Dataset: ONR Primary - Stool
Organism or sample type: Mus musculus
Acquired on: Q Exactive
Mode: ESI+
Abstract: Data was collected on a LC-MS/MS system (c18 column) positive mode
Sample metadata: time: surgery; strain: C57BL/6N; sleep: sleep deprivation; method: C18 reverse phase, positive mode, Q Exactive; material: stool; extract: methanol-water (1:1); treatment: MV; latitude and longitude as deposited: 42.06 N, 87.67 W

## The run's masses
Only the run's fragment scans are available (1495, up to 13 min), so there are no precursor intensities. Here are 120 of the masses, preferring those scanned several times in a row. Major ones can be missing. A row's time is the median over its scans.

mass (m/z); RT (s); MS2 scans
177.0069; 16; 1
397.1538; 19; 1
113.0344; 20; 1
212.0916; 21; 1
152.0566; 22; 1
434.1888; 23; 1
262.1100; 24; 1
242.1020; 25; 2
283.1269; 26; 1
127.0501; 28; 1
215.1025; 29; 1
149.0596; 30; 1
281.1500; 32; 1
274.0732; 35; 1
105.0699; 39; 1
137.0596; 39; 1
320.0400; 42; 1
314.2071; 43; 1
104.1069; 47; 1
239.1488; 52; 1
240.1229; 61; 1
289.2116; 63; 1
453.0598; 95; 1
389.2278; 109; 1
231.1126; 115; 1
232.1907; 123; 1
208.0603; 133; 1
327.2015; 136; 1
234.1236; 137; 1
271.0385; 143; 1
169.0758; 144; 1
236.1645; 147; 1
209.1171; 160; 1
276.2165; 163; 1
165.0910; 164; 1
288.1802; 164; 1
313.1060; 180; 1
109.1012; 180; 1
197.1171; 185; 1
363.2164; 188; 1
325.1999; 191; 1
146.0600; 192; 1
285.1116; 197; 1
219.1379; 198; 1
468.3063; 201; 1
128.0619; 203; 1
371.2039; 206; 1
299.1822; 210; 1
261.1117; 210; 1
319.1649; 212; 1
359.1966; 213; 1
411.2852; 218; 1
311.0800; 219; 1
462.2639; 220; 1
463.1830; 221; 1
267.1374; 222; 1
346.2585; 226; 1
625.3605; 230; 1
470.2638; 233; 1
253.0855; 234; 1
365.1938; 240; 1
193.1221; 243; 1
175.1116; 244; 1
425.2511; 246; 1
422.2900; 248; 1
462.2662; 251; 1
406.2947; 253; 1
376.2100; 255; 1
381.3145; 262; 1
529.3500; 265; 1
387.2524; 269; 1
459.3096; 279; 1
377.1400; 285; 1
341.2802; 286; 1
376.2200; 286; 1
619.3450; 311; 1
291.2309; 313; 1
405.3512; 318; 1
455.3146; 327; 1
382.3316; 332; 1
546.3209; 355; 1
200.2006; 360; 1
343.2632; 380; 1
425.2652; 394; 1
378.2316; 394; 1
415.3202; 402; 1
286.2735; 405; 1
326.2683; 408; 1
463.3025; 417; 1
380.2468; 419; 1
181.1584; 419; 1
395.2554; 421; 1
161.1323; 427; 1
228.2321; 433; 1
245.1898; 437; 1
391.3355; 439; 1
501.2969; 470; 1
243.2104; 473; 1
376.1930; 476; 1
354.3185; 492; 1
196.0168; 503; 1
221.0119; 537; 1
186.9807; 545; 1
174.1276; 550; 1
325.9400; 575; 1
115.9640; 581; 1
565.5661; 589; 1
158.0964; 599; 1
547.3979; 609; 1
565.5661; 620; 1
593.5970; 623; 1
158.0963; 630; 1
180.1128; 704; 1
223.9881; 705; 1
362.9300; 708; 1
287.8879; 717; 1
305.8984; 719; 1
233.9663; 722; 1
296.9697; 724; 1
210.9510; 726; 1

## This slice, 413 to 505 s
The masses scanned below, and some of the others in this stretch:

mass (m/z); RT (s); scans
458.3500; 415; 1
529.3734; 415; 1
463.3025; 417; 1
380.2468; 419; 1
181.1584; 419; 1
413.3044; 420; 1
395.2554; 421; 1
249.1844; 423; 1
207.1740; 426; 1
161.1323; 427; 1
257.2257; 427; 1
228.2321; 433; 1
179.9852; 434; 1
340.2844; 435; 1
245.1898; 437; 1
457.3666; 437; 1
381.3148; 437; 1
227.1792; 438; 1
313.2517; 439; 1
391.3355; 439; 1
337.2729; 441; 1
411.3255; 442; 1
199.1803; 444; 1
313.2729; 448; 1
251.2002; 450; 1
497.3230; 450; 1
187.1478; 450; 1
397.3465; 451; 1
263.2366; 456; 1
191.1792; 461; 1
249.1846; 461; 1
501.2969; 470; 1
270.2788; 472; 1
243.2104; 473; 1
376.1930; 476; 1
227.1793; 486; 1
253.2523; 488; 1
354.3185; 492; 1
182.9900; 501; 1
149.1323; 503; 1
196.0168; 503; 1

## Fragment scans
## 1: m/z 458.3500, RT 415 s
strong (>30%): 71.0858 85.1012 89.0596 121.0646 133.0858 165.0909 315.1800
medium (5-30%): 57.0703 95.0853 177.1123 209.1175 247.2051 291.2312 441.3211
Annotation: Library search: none. Formula: undetermined. Small ions: 133.0858 C6H13O3+, 121.0646 C8H9O+, 95.0853 C7H11+, 89.0596 C4H9O2+, 85.1012 C6H13+, 71.0858 C5H11+, 57.0703 C4H9+. Commonly read as 133.0858 (polyethylene glycol unit), 89.0596 (polyethylene glycol unit), though other structures fit.

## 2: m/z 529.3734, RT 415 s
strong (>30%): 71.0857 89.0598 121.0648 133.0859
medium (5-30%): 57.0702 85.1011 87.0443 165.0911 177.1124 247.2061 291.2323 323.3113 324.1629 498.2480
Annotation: Tentatively CCCCCCCCCc1ccc(OCCOCCOCCOCCOCCOCCOCCO)cc1 or a related isomer (C29H52O8, [M+H]+). Estimated probability 0.53. Likely class: Phenol ethers.
Candidates for C29H52O8 [M+H]+, with the chance of each:
CCCCCCCCCc1ccc(OCCOCCOCCOCCOCCOCCOCCO)cc1 0.43
CCCCCCC(C)(C)c1ccc(OCCOCCOCCOCCOCCOCCOCCO)cc1 0.05
CCCCCCCCCc1ccccc1OCCOCCOCCOCCOCCOCCOCCO 0.03
none of these 0.49
Assigned peaks:
57.0702 = C4H9+
71.0857 = C5H11+
85.1011 = C6H13+
87.0443 = C4H7O2+
121.0648 = C8H9O+
165.0911 = C10H13O2+
247.2061 = C17H27O+
291.2323 = C19H31O2+

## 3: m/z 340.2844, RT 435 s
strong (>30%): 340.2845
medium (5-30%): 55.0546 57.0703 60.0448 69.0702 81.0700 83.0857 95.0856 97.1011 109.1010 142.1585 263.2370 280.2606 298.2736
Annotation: Ion formula C20H38NO3+; adduct and structure open. Estimated probability 1.00.
Assigned peaks:
55.0546 = C4H7+
57.0703 = C4H9+
60.0448 = C2H6NO+
69.0702 = C5H9+
81.0700 = C6H9+
83.0857 = C6H11+
95.0856 = C7H11+
97.1011 = C7H13+
109.1010 = C8H13+
142.1585 = C9H20N+
263.2370 = C18H31O+
298.2736 = C18H36NO2+
340.2845 = precursor

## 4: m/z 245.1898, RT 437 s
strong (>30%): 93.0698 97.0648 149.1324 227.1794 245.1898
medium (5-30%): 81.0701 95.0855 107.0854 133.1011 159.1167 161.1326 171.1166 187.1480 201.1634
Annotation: Ion formula C17H25O+; adduct and structure open. Estimated probability 1.00.
Assigned peaks:
81.0701 = C6H9+
93.0698 = C7H9+
95.0855 = C7H11+
97.0648 = C6H9O+
107.0854 = C8H11+
133.1011 = C10H13+
149.1324 = C11H17+
159.1167 = C12H15+
161.1326 = C12H17+
171.1166 = C13H15+
187.1480 = C14H19+
201.1634 = C15H21+
227.1794 = C17H23+
245.1898 = precursor

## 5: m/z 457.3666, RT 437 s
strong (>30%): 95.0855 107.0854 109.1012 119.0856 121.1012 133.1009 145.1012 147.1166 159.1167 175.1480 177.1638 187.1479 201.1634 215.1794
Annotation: Likely formula C30H48O3 ([M+H]+, ion C30H49O3+). Estimated probability 0.75. Likely class: Prenol lipids.
Assigned peaks:
95.0855 = C7H11+
107.0854 = C8H11+
109.1012 = C8H13+
119.0856 = C9H11+
121.1012 = C9H13+
133.1009 = C10H13+
145.1012 = C11H13+
147.1166 = C11H15+
159.1167 = C12H15+
175.1480 = C13H19+
177.1638 = C13H21+
187.1479 = C14H19+
201.1634 = C15H21+
215.1794 = C16H23+

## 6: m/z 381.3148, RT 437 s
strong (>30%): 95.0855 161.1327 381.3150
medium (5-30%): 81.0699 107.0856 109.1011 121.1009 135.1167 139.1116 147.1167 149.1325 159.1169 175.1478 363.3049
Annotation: Ion formula C27H41O+; adduct and structure open. Estimated probability 0.96. Likely class: Steroids and steroid derivatives.
Assigned peaks:
81.0699 = C6H9+
95.0855 = C7H11+
107.0856 = C8H11+
109.1011 = C8H13+
121.1009 = C9H13+
135.1167 = C10H15+
139.1116 = C9H15O+
147.1167 = C11H15+
149.1325 = C11H17+
159.1169 = C12H15+
161.1327 = C12H17+
175.1478 = C13H19+
363.3049 = C27H39+
381.3150 = precursor

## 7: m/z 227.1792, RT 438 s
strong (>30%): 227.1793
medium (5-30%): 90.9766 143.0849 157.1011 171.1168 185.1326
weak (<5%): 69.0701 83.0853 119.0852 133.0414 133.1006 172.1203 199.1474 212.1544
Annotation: Ion formula C17H23+; adduct and structure open. Estimated probability 1.00.
Assigned peaks:
69.0701 = C5H9+
83.0853 = C6H11+
119.0852 = C9H11+
133.1006 = C10H13+
143.0849 = C11H11+
157.1011 = C12H13+
171.1168 = C13H15+
185.1326 = C14H17+
199.1474 = C15H19+
227.1793 = precursor

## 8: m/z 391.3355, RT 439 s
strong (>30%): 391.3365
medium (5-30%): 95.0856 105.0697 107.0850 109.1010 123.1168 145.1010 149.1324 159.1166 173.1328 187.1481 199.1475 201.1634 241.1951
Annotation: Ion formula C29H43+; adduct and structure open. This ion alone may not settle the call. Estimated probability 0.97.
Assigned peaks:
95.0856 = C7H11+
105.0697 = C8H9+
107.0850 = C8H11+
109.1010 = C8H13+
123.1168 = C9H15+
145.1010 = C11H13+
149.1324 = C11H17+
159.1166 = C12H15+
173.1328 = C13H17+
187.1481 = C14H19+
199.1475 = C15H19+
201.1634 = C15H21+
241.1951 = C18H25+
391.3365 = precursor

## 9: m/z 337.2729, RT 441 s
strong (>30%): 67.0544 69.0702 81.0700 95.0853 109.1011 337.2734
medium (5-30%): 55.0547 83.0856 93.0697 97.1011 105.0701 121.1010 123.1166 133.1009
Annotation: Ion formula C21H37O3+; adduct and structure open. Estimated probability 1.00.
Assigned peaks:
55.0547 = C4H7+
67.0544 = C5H7+
69.0702 = C5H9+
81.0700 = C6H9+
83.0856 = C6H11+
93.0697 = C7H9+
95.0853 = C7H11+
97.1011 = C7H13+
105.0701 = C8H9+
109.1011 = C8H13+
121.1010 = C9H13+
123.1166 = C9H15+
133.1009 = C10H13+
337.2734 = precursor

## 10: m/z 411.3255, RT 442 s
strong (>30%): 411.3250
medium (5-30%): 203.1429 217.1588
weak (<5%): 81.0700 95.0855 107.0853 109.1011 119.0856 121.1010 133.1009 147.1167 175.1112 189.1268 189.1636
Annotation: Ion formula C28H43O2+; adduct and structure open. Estimated probability 0.99.
Assigned peaks:
81.0700 = C6H9+
95.0855 = C7H11+
107.0853 = C8H11+
109.1011 = C8H13+
119.0856 = C9H11+
121.1010 = C9H13+
133.1009 = C10H13+
147.1167 = C11H15+
175.1112 = C12H15O+
189.1268 = C13H17O+
189.1636 = C14H21+
203.1429 = C14H19O+
217.1588 = C15H21O+
411.3250 = precursor

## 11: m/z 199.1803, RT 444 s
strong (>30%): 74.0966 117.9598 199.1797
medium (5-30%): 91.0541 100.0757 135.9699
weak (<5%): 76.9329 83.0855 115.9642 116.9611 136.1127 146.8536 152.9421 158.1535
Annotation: Likely formula C11H22N2O ([M+H]+, ion C11H23N2O+). Estimated probability 0.95. Likely class: Organic carbonic acids and derivatives.
Candidates for C11H22N2O [M+H]+, with the chance of each:
3-cyclohexyl-1,1-diethylurea, CCN(CC)C(=O)NC1CCCCC1 0.38
none of these 0.62
Assigned peaks:
74.0966 = C4H12N+
83.0855 = C6H11+
91.0541 = C7H7+
100.0757 = C5H10NO+
136.1127 = C9H14N+
158.1535 = C9H20NO+
199.1797 = precursor

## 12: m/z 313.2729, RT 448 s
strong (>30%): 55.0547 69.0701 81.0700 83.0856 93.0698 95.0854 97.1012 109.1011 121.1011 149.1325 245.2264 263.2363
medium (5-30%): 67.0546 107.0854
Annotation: Ion formula C19H37O3+; adduct and structure open. Estimated probability 1.00. Likely class: Fatty Acyls.
Assigned peaks:
55.0547 = C4H7+
67.0546 = C5H7+
69.0701 = C5H9+
81.0700 = C6H9+
83.0856 = C6H11+
93.0698 = C7H9+
95.0854 = C7H11+
97.1012 = C7H13+
107.0854 = C8H11+
109.1011 = C8H13+
121.1011 = C9H13+
149.1325 = C11H17+
245.2264 = C18H29+
263.2363 = C18H31O+

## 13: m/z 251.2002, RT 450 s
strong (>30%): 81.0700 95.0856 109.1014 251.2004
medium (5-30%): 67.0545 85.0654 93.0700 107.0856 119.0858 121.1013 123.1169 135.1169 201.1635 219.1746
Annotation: Ion formula C16H27O2+; adduct and structure open. Estimated probability 1.00. Likely class: Fatty Acyls.
Assigned peaks:
67.0545 = C5H7+
81.0700 = C6H9+
85.0654 = C5H9O+
93.0700 = C7H9+
95.0856 = C7H11+
107.0856 = C8H11+
109.1014 = C8H13+
119.0858 = C9H11+
121.1013 = C9H13+
123.1169 = C9H15+
135.1169 = C10H15+
201.1635 = C15H21+
219.1746 = C15H23O+
251.2004 = precursor

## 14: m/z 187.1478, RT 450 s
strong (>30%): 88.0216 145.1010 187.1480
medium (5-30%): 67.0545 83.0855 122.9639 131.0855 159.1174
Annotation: Ion formula C14H19+; adduct and structure open. Estimated probability 1.00.
Assigned peaks:
67.0545 = C5H7+
83.0855 = C6H11+
131.0855 = C10H11+
145.1010 = C11H13+
159.1174 = C12H15+
187.1480 = precursor

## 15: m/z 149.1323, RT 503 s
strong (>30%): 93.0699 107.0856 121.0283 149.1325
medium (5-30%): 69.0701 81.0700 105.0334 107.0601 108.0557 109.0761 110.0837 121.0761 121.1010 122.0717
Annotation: Ion formula C11H17+; adduct and structure open. A better scan would help confirm this. Estimated probability 0.98.
Assigned peaks:
69.0701 = C5H9+
81.0700 = C6H9+
93.0699 = C7H9+
107.0856 = C8H11+
121.1010 = C9H13+
149.1325 = precursor

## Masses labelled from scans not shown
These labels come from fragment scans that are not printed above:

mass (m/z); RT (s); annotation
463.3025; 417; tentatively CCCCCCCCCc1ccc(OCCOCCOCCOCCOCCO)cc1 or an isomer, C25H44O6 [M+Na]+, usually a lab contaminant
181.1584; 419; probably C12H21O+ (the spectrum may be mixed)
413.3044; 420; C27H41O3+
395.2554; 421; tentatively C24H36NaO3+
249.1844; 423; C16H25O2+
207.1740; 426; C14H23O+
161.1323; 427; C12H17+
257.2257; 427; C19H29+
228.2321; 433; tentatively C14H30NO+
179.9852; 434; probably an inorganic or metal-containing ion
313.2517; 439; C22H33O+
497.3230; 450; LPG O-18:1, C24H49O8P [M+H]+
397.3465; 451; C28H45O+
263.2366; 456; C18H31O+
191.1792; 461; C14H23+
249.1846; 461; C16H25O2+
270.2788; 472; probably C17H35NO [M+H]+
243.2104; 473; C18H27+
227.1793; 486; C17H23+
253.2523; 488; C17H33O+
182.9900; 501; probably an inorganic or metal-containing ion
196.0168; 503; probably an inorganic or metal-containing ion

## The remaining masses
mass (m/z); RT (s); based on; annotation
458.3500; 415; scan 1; unknown
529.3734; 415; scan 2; tentatively CCCCCCCCCc1ccc(OCCOCCOCCOCCOCCOCCOCCO)cc1 or an isomer, C29H52O8 [M+H]+, usually a lab contaminant
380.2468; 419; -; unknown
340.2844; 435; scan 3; C20H38NO3+
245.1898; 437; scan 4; C17H25O+
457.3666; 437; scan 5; probably C30H48O3 [M+H]+
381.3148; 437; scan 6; C27H41O+
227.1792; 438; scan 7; C17H23+
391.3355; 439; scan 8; probably C29H43+
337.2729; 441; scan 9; C21H37O3+
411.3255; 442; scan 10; C28H43O2+
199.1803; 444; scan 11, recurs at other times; probably C11H22N2O [M+H]+ (perhaps background, or a peak's tail)
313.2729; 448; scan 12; C19H37O3+
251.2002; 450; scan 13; C16H27O2+
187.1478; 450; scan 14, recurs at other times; C14H19+ (perhaps background, or a peak's tail)
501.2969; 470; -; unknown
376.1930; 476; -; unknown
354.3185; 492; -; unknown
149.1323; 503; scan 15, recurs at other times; probably C11H17+ (perhaps background, or a peak's tail)